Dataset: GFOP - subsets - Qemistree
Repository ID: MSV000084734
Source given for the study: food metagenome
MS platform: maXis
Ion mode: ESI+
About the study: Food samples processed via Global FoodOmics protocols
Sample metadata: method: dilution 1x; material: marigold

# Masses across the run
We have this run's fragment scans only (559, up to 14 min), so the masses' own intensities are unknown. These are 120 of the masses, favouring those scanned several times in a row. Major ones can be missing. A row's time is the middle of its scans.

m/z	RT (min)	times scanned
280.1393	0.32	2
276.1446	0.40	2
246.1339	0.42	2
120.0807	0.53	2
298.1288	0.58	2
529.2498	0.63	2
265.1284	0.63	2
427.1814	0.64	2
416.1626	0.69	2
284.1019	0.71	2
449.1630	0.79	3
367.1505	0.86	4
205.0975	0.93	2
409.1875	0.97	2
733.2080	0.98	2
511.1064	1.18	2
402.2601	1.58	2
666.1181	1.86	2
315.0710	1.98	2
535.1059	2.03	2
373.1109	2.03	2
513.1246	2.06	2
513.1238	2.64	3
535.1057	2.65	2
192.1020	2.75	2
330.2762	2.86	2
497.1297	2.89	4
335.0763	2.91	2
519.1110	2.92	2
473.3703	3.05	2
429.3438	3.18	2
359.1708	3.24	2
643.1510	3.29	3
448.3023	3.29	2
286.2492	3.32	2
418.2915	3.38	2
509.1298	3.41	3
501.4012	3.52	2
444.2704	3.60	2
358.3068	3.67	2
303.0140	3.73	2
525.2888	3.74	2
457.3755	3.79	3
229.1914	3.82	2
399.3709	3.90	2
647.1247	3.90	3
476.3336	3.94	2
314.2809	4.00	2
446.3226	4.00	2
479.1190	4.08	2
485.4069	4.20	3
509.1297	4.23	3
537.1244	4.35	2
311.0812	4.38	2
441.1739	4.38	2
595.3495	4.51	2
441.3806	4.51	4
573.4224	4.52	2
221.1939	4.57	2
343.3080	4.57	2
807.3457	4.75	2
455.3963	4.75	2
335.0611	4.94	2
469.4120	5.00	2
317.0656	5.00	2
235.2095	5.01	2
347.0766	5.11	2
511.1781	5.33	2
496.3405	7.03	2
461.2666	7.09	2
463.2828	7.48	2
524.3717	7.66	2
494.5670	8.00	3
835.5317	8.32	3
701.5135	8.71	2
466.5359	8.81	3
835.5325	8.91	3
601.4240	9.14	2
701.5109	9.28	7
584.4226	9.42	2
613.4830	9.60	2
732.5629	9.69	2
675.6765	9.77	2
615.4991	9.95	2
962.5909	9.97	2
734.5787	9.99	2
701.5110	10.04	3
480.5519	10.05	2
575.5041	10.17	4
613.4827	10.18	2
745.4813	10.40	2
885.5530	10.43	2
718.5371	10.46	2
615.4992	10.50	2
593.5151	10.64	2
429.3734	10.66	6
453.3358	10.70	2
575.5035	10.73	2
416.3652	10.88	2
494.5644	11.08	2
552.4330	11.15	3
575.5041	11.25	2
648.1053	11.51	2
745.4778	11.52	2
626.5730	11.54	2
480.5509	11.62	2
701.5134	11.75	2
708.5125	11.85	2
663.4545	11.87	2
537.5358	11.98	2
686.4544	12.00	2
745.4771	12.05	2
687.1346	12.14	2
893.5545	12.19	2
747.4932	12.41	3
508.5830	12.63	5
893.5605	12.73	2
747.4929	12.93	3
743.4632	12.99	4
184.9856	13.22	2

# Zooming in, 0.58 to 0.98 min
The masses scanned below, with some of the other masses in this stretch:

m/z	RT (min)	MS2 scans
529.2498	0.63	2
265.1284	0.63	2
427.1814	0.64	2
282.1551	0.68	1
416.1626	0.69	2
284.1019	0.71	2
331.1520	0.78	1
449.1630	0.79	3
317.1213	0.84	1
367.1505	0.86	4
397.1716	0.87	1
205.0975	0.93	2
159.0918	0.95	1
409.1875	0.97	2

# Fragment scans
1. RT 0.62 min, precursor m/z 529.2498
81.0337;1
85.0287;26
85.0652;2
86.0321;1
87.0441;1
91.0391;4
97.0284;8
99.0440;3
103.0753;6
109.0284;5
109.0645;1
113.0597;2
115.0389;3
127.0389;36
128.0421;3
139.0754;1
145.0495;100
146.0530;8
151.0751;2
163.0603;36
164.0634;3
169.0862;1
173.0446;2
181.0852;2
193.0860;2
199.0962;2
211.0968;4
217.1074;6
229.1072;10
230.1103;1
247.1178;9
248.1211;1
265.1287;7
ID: Composition C22H41O14+; not identified further.
Peaks: m/z 265.1287 C11H21O7+; m/z 247.1178 C11H19O6+; m/z 229.1072 C11H17O5+; m/z 217.1074 C10H17O5+; m/z 163.0603 C6H11O5+; m/z 145.0495 C6H9O4+; m/z 127.0389 C6H7O3+; m/z 109.0284 C6H5O2+; m/z 103.0753 C5H11O2+; m/z 97.0284 C5H5O2+; m/z 85.0287 C4H5O2+

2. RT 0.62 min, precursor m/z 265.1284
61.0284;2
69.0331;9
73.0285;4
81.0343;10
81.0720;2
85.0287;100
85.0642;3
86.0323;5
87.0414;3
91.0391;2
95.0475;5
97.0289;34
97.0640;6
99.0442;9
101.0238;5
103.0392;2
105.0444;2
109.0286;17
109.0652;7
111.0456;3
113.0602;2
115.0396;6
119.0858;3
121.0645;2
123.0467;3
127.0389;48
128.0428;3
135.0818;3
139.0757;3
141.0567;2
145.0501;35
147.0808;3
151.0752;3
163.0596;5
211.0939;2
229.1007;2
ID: C11H21O7+; most likely C11H20O7 as [M+H]+. No structure assigned.
Peaks: m/z 163.0596 C6H11O5+; m/z 145.0501 C6H9O4+; m/z 127.0389 C6H7O3+; m/z 115.0396 C5H7O3+; m/z 109.0652 C7H9O+; m/z 109.0286 C6H5O2+; m/z 101.0238 C4H5O3+; m/z 99.0442 C5H7O2+; m/z 97.0640 C6H9O+; m/z 97.0289 C5H5O2+; m/z 85.0287 C4H5O2+; m/z 81.0343 C5H5O+; m/z 69.0331 C4H5O+

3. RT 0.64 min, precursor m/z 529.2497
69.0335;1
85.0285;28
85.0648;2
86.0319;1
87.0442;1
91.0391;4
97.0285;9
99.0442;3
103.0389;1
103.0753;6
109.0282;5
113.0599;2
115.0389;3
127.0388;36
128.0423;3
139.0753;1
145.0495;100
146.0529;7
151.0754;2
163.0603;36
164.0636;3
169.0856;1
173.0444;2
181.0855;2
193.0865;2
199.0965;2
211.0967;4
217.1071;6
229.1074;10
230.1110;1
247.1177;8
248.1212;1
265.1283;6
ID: Elutes with scan 2, and together they fit one molecule, C11H20O7, as [M+H]+ there and [2M+H]+ here. So this ion is probably C22H41O14+.
Peaks: m/z 265.1283 C11H21O7+; m/z 247.1177 C11H19O6+; m/z 229.1074 C11H17O5+; m/z 217.1071 C10H17O5+; m/z 163.0603 C6H11O5+; m/z 145.0495 C6H9O4+; m/z 127.0388 C6H7O3+; m/z 109.0282 C6H5O2+; m/z 103.0753 C5H11O2+; m/z 97.0285 C5H5O2+; m/z 91.0391 C3H7O3+; m/z 85.0285 C4H5O2+

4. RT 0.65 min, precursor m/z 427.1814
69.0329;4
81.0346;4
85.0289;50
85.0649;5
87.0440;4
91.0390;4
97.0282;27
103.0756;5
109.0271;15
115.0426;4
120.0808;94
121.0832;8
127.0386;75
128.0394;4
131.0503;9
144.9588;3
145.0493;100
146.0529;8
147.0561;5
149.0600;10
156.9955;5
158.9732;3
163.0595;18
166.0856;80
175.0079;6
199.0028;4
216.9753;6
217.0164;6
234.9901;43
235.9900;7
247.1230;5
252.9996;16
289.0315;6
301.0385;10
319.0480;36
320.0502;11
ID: Small ions: 145.0493 C6H9O4+, 127.0386 C6H7O3+, 120.0808 C8H10N+, 97.0282 C5H5O2+, 85.0289 C4H5O2+. No confident formula. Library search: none.

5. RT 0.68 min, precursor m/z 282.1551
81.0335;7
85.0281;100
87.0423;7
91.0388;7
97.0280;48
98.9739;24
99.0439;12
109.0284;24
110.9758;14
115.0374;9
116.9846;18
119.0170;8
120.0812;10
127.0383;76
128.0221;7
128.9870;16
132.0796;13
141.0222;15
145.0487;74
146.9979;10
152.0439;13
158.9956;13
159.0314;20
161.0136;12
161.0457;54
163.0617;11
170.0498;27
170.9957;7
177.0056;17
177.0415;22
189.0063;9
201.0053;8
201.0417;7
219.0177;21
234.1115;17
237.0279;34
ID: Comes out with scan 2, and together they fit one molecule, C11H20O7, as [M+H]+ there and [M+NH4]+ here. The ion is then C11H24NO7+.
Peaks: m/z 163.0617 C9H9NO2+•; m/z 145.0487 C6H9O4+; m/z 127.0383 C6H7O3+; m/z 109.0284 C6H5O2+; m/z 99.0439 C5H7O2+; m/z 97.0280 C5H5O2+; m/z 91.0388 C3H7O3+; m/z 85.0281 C4H5O2+; m/z 81.0335 C5H5O+
Ranked candidates for C11H20O7 [M+NH4]+: CC(C)CC(=O)OC1OC(CO)C(O)C(O)C1O: 11%; other: 89%

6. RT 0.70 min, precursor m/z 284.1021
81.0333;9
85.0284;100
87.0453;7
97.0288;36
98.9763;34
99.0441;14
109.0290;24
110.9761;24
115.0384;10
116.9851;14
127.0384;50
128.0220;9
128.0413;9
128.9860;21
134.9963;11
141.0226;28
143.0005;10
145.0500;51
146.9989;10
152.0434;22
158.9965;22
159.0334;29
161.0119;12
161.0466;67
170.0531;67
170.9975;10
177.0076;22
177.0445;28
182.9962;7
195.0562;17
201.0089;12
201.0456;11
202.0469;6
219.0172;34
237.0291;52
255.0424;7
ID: Small ions: 115.0384 C5H7O3+, 99.0441 C5H7O2+, 97.0288 C5H5O2+, 85.0284 C4H5O2+, 81.0333 C5H5O+. No confident formula. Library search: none.

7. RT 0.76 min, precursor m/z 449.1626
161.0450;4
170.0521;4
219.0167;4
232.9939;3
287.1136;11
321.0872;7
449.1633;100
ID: Ion formula probably C17H30NaO12+. This scan alone may not settle the call.

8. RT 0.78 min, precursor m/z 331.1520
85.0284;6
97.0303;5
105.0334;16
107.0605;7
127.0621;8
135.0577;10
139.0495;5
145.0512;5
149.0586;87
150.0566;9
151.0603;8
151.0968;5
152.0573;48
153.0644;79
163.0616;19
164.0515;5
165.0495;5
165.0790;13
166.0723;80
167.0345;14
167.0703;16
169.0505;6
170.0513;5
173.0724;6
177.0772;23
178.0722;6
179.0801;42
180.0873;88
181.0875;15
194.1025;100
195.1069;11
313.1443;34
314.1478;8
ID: C15H19N6O3+; most likely C15H18N6O3 as [M+H]+. No structure assigned. Class: Pteridines and derivatives.
Peaks: m/z 180.0873 C7H10N5O+; m/z 179.0801 C7H9N5O+•; m/z 178.0722 C7H8N5O+; m/z 177.0772 C8H9N4O+; m/z 169.0505 C9H5N4+; m/z 167.0703 C9H11O3+; m/z 166.0723 C6H8N5O+; m/z 165.0790 C9H11NO2+•; m/z 163.0616 C7H7N4O+; m/z 153.0644 C5H7N5O+•; m/z 152.0573 C5H6N5O+; m/z 151.0968 C7H11N4+; m/z 149.0586 C7H7N3O+•; m/z 145.0512 C7H5N4+; m/z 139.0495 C6H7N2O2+; m/z 127.0621 C4H7N4O+; m/z 107.0605 C6H7N2+; m/z 105.0334 C7H5O+; m/z 85.0284 C4H5O2+
Ranked candidates for C15H18N6O3 [M+H]+: CN1c2c(nc(N)[nH]c2=O)NCC1CNc1ccc(C(=O)O)cc1: 45%; Nc1nc2c(c(=O)[nH]1)NC(CCNc1ccc(C(=O)O)cc1)CN2: 16%; other: 39%

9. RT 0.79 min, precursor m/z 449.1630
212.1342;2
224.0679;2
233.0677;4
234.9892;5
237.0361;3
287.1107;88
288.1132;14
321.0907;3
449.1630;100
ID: Ion formula probably C17H30NaO12+.
Peaks: m/z 449.1630 C17H30NaO12+ (precursor); m/z 287.1107 C11H20NaO7+
Ranked candidates for C17H30O12 [M+Na]+: CCC(C)C(=O)OC1C(OC2OC(CO)C(O)C(O)C2O)OC(CO)C(O)C1O: 7%; CCC(C)C(=O)OCC1OC(OC2OC(CO)C(O)C(O)C2O)C(O)C(O)C1O: 4%; CCC(C)C(=O)OC1C(O)C(CO)OC(OC2OC(CO)C(O)C(O)C2O)C1O: 4%; other: 85%

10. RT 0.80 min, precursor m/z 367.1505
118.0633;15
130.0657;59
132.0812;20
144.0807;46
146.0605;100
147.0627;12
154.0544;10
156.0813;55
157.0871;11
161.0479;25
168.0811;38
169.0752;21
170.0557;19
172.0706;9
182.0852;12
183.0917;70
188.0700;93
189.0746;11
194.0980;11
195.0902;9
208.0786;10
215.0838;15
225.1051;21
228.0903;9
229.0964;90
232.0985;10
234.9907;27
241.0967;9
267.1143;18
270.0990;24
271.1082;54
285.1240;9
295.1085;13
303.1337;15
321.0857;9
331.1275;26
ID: [M+H]+ of C17H22N2O7; a weak lead is 1-beta-D-Glucopyranosyl-L-tryptophan, NC(Cc1cn(C2OC(CO)C(O)C(O)C2O)c2ccccc12)C(=O)O or something close to it.
Peaks: m/z 331.1275 C17H19N2O5+ (2 H2O lost); m/z 303.1337 C16H19N2O4+ (CH2O2 + H2O lost); m/z 295.1085 C17H15N2O3+; m/z 285.1240 C16H17N2O3+; m/z 271.1082 C15H15N2O3+; m/z 270.0990 C15H14N2O3+•; m/z 241.0967 C14H13N2O2+; m/z 232.0985 C16H12N2+•; m/z 229.0964 C13H13N2O2+; m/z 188.0700 C11H10NO2+; m/z 183.0917 C12H11N2+; m/z 169.0752 C11H9N2+; m/z 168.0811 C12H10N+; m/z 161.0479 C9H7NO2+•; m/z 156.0813 C11H10N+; m/z 146.0605 C9H8NO+; m/z 144.0807 C10H10N+; m/z 132.0812 C9H10N+; m/z 130.0657 C9H8N+
Ranked candidates for C17H22N2O7 [M+H]+: 1-beta-D-Glucopyranosyl-L-tryptophan, NC(Cc1cn(C2OC(CO)C(O)C(O)C2O)c2ccccc12)C(=O)O: 18%; O=CC(NC(Cc1c[nH]c2ccccc12)C(=O)O)C(O)C(O)C(O)CO (in silico): 4%; other: 78%

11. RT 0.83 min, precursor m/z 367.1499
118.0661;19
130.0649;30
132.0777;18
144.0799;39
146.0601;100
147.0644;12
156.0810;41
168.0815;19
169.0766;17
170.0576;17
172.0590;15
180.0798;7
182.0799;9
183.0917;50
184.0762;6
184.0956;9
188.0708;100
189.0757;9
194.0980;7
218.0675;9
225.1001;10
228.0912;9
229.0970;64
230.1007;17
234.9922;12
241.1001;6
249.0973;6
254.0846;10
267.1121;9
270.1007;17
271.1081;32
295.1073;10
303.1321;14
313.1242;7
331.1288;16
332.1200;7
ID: C17H22N2O7, [M+H]+: 1-beta-D-Glucopyranosyl-L-tryptophan or an isomer (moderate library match). NC(Cc1cn(C2OC(CO)C(O)C(O)C2O)c2ccccc12)C(=O)O.
Peaks: m/z 229.0970 C13H13N2O2+; m/z 188.0708 C11H10NO2+; m/z 184.0762 C12H10NO+; m/z 183.0917 C12H11N2+; m/z 180.0798 C13H10N+; m/z 170.0576 C8H10O4+•; m/z 169.0766 C11H9N2+; m/z 168.0815 C12H10N+; m/z 156.0810 C11H10N+; m/z 146.0601 C9H8NO+; m/z 144.0799 C10H10N+; m/z 130.0649 C9H8N+

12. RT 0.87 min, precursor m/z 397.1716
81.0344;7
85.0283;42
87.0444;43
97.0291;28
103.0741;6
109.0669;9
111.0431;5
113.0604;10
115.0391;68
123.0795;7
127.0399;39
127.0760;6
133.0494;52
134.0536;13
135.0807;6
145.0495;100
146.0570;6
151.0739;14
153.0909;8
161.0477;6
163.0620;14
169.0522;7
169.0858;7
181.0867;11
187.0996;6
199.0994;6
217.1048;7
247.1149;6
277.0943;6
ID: Ion formula probably C16H29O11+.
Peaks: m/z 181.0867 C10H13O3+; m/z 169.0858 C9H13O3+; m/z 153.0909 C9H13O2+; m/z 145.0495 C6H9O4+; m/z 135.0807 C9H11O+; m/z 133.0494 C5H9O4+; m/z 127.0760 C7H11O2+; m/z 127.0399 C6H7O3+; m/z 123.0795 C8H11O+; m/z 115.0391 C5H7O3+; m/z 113.0604 C6H9O2+; m/z 111.0431 C6H7O2+; m/z 97.0291 C5H5O2+; m/z 87.0444 C4H7O2+; m/z 85.0283 C4H5O2+

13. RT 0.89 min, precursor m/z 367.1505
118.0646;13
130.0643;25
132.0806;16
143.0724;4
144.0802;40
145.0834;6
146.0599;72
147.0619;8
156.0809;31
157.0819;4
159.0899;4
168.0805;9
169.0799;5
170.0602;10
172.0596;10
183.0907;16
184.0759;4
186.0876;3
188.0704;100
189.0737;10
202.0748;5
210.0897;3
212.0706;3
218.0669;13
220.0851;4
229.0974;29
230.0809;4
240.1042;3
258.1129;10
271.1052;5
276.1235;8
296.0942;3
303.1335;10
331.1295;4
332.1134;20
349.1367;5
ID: Formula C17H22N2O7, ion [M+H]+. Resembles 1-beta-D-Glucopyranosyl-L-tryptophan (NC(Cc1cn(C2OC(CO)C(O)C(O)C2O)c2ccccc12)C(=O)O) but not peak for peak; possibly an isomer.
Peaks: m/z 332.1134 C17H18NO6+ (H2O + NH3 lost); m/z 303.1335 C16H19N2O4+ (CH2O2 + H2O lost); m/z 276.1235 C15H18NO4+ (C2H5NO3 lost); m/z 258.1129 C15H16NO3+; m/z 230.0809 C13H12NO3+; m/z 229.0974 C13H13N2O2+; m/z 188.0704 C11H10NO2+; m/z 184.0759 C12H10NO+; m/z 183.0907 C12H11N2+; m/z 172.0596 C7H10NO4+; m/z 170.0602 C11H8NO+; m/z 168.0805 C12H10N+; m/z 156.0809 C11H10N+; m/z 146.0599 C9H8NO+; m/z 144.0802 C10H10N+; m/z 132.0806 C9H10N+; m/z 130.0643 C9H8N+; m/z 118.0646 C8H8N+

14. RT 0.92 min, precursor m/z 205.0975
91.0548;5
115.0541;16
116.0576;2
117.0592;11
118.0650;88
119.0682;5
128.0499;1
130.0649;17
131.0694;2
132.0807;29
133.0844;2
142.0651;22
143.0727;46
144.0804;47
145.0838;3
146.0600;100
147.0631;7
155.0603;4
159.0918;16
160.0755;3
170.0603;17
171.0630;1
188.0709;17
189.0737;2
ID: Neutral formula C11H12N2O2 ([M+H]+); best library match Tryptophan, SMILES NC(Cc1c[nH]c2ccccc12)C(=O)O.
Peaks: m/z 188.0709 C11H10NO2+ (NH3 lost); m/z 170.0603 C11H8NO+ (H2O + NH3 lost); m/z 159.0918 C10H11N2+ tryptophan immonium; m/z 146.0600 C9H8NO+ (C2H5NO lost); m/z 144.0804 C10H10N+ (CH3NO2 lost); m/z 143.0727 C10H9N+•; m/z 142.0651 C10H8N+ (CH5NO2 lost); m/z 132.0807 C9H10N+ from *Cc1c[nH]c2ccccc12; m/z 130.0649 C9H8N+ indolylmethyl (quinolinium); m/z 118.0650 C8H8N+ from *c1c[nH]c2ccccc12; m/z 115.0541 C9H7+ (C2H6N2O2 lost); m/z 91.0548 C7H7+

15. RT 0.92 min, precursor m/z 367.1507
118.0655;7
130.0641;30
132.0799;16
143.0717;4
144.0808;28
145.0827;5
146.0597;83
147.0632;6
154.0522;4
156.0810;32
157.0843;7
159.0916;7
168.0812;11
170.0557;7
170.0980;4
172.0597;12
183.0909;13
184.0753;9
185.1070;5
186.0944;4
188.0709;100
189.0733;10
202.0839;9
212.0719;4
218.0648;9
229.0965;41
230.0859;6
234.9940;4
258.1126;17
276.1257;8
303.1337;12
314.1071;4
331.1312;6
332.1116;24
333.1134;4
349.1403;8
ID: Level 3: C17H22N2O7 | [M+H]+ | 1-beta-D-Glucopyranosyl-L-tryptophan or isomer | NC(Cc1cn(C2OC(CO)C(O)C(O)C2O)c2ccccc12)C(=O)O.
Peaks: m/z 332.1116 C17H18NO6+ (H2O + NH3 lost); m/z 303.1337 C16H19N2O4+ (CH2O2 + H2O lost); m/z 258.1126 C15H16NO3+; m/z 229.0965 C13H13N2O2+; m/z 218.0648 C8H12NO6+; m/z 188.0709 C11H10NO2+; m/z 184.0753 C12H10NO+; m/z 183.0909 C12H11N2+; m/z 172.0597 C7H10NO4+; m/z 168.0812 C12H10N+; m/z 159.0916 C10H11N2+; m/z 156.0810 C11H10N+; m/z 146.0597 C9H8NO+; m/z 144.0808 C10H10N+; m/z 132.0799 C9H10N+; m/z 130.0641 C9H8N+; m/z 118.0655 C8H8N+

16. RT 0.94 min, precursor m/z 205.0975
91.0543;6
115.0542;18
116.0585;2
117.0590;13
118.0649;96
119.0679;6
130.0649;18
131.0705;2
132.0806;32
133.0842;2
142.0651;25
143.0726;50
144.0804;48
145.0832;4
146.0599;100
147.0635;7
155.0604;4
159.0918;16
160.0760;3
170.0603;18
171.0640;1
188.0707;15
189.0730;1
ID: Putatively Tryptophan (C11H12N2O2, [M+H]+): NC(Cc1c[nH]c2ccccc12)C(=O)O. Belongs to Organoheterocyclic compounds > Indoles and derivatives.
Peaks: m/z 188.0707 C11H10NO2+ (NH3 lost); m/z 170.0603 C11H8NO+ (H2O + NH3 lost); m/z 159.0918 C10H11N2+ tryptophan immonium; m/z 146.0599 C9H8NO+ (C2H5NO lost); m/z 144.0804 C10H10N+ (CH3NO2 lost); m/z 143.0726 C10H9N+•; m/z 142.0651 C10H8N+ (CH5NO2 lost); m/z 132.0806 C9H10N+ from *Cc1c[nH]c2ccccc12; m/z 130.0649 C9H8N+ indolylmethyl (quinolinium); m/z 118.0649 C8H8N+ from *c1c[nH]c2ccccc12; m/z 115.0542 C9H7+ (C2H6N2O2 lost); m/z 91.0543 C7H7+

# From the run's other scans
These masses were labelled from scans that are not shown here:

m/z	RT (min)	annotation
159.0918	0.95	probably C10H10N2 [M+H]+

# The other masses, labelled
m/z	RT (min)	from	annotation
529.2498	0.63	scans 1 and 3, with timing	probably [2M+H]+ of the molecule that gives 265.1284 (C11H20O7)
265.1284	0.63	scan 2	probably C11H20O7 [M+H]+
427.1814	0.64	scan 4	unassigned
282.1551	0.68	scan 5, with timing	probably [M+NH4]+ of the molecule that gives 265.1284 (C11H20O7)
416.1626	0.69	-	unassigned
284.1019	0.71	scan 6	unassigned
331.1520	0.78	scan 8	probably C15H18N6O3 [M+H]+
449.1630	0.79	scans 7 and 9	tentatively C17H30NaO12+
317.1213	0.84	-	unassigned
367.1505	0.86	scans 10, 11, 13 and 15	tentatively 1-beta-D-Glucopyranosyl-L-tryptophan or an isomer, C17H22N2O7 [M+H]+
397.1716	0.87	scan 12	tentatively C16H29O11+
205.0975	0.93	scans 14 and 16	putatively Tryptophan, C11H12N2O2 [M+H]+
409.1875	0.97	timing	probably [2M+H]+ of the molecule that gives 205.0975 (putatively Tryptophan)

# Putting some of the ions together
- At 0.63 min, 3 masses probably come from one molecule, C11H20O7: 265.1284 [M+H]+, 282.1551 [M+NH4]+ and 529.2498 [2M+H]+.
- At 0.93 min, 2 masses probably come from one molecule, putatively Tryptophan (C11H12N2O2): 205.0975 [M+H]+ and 409.1875 [2M+H]+.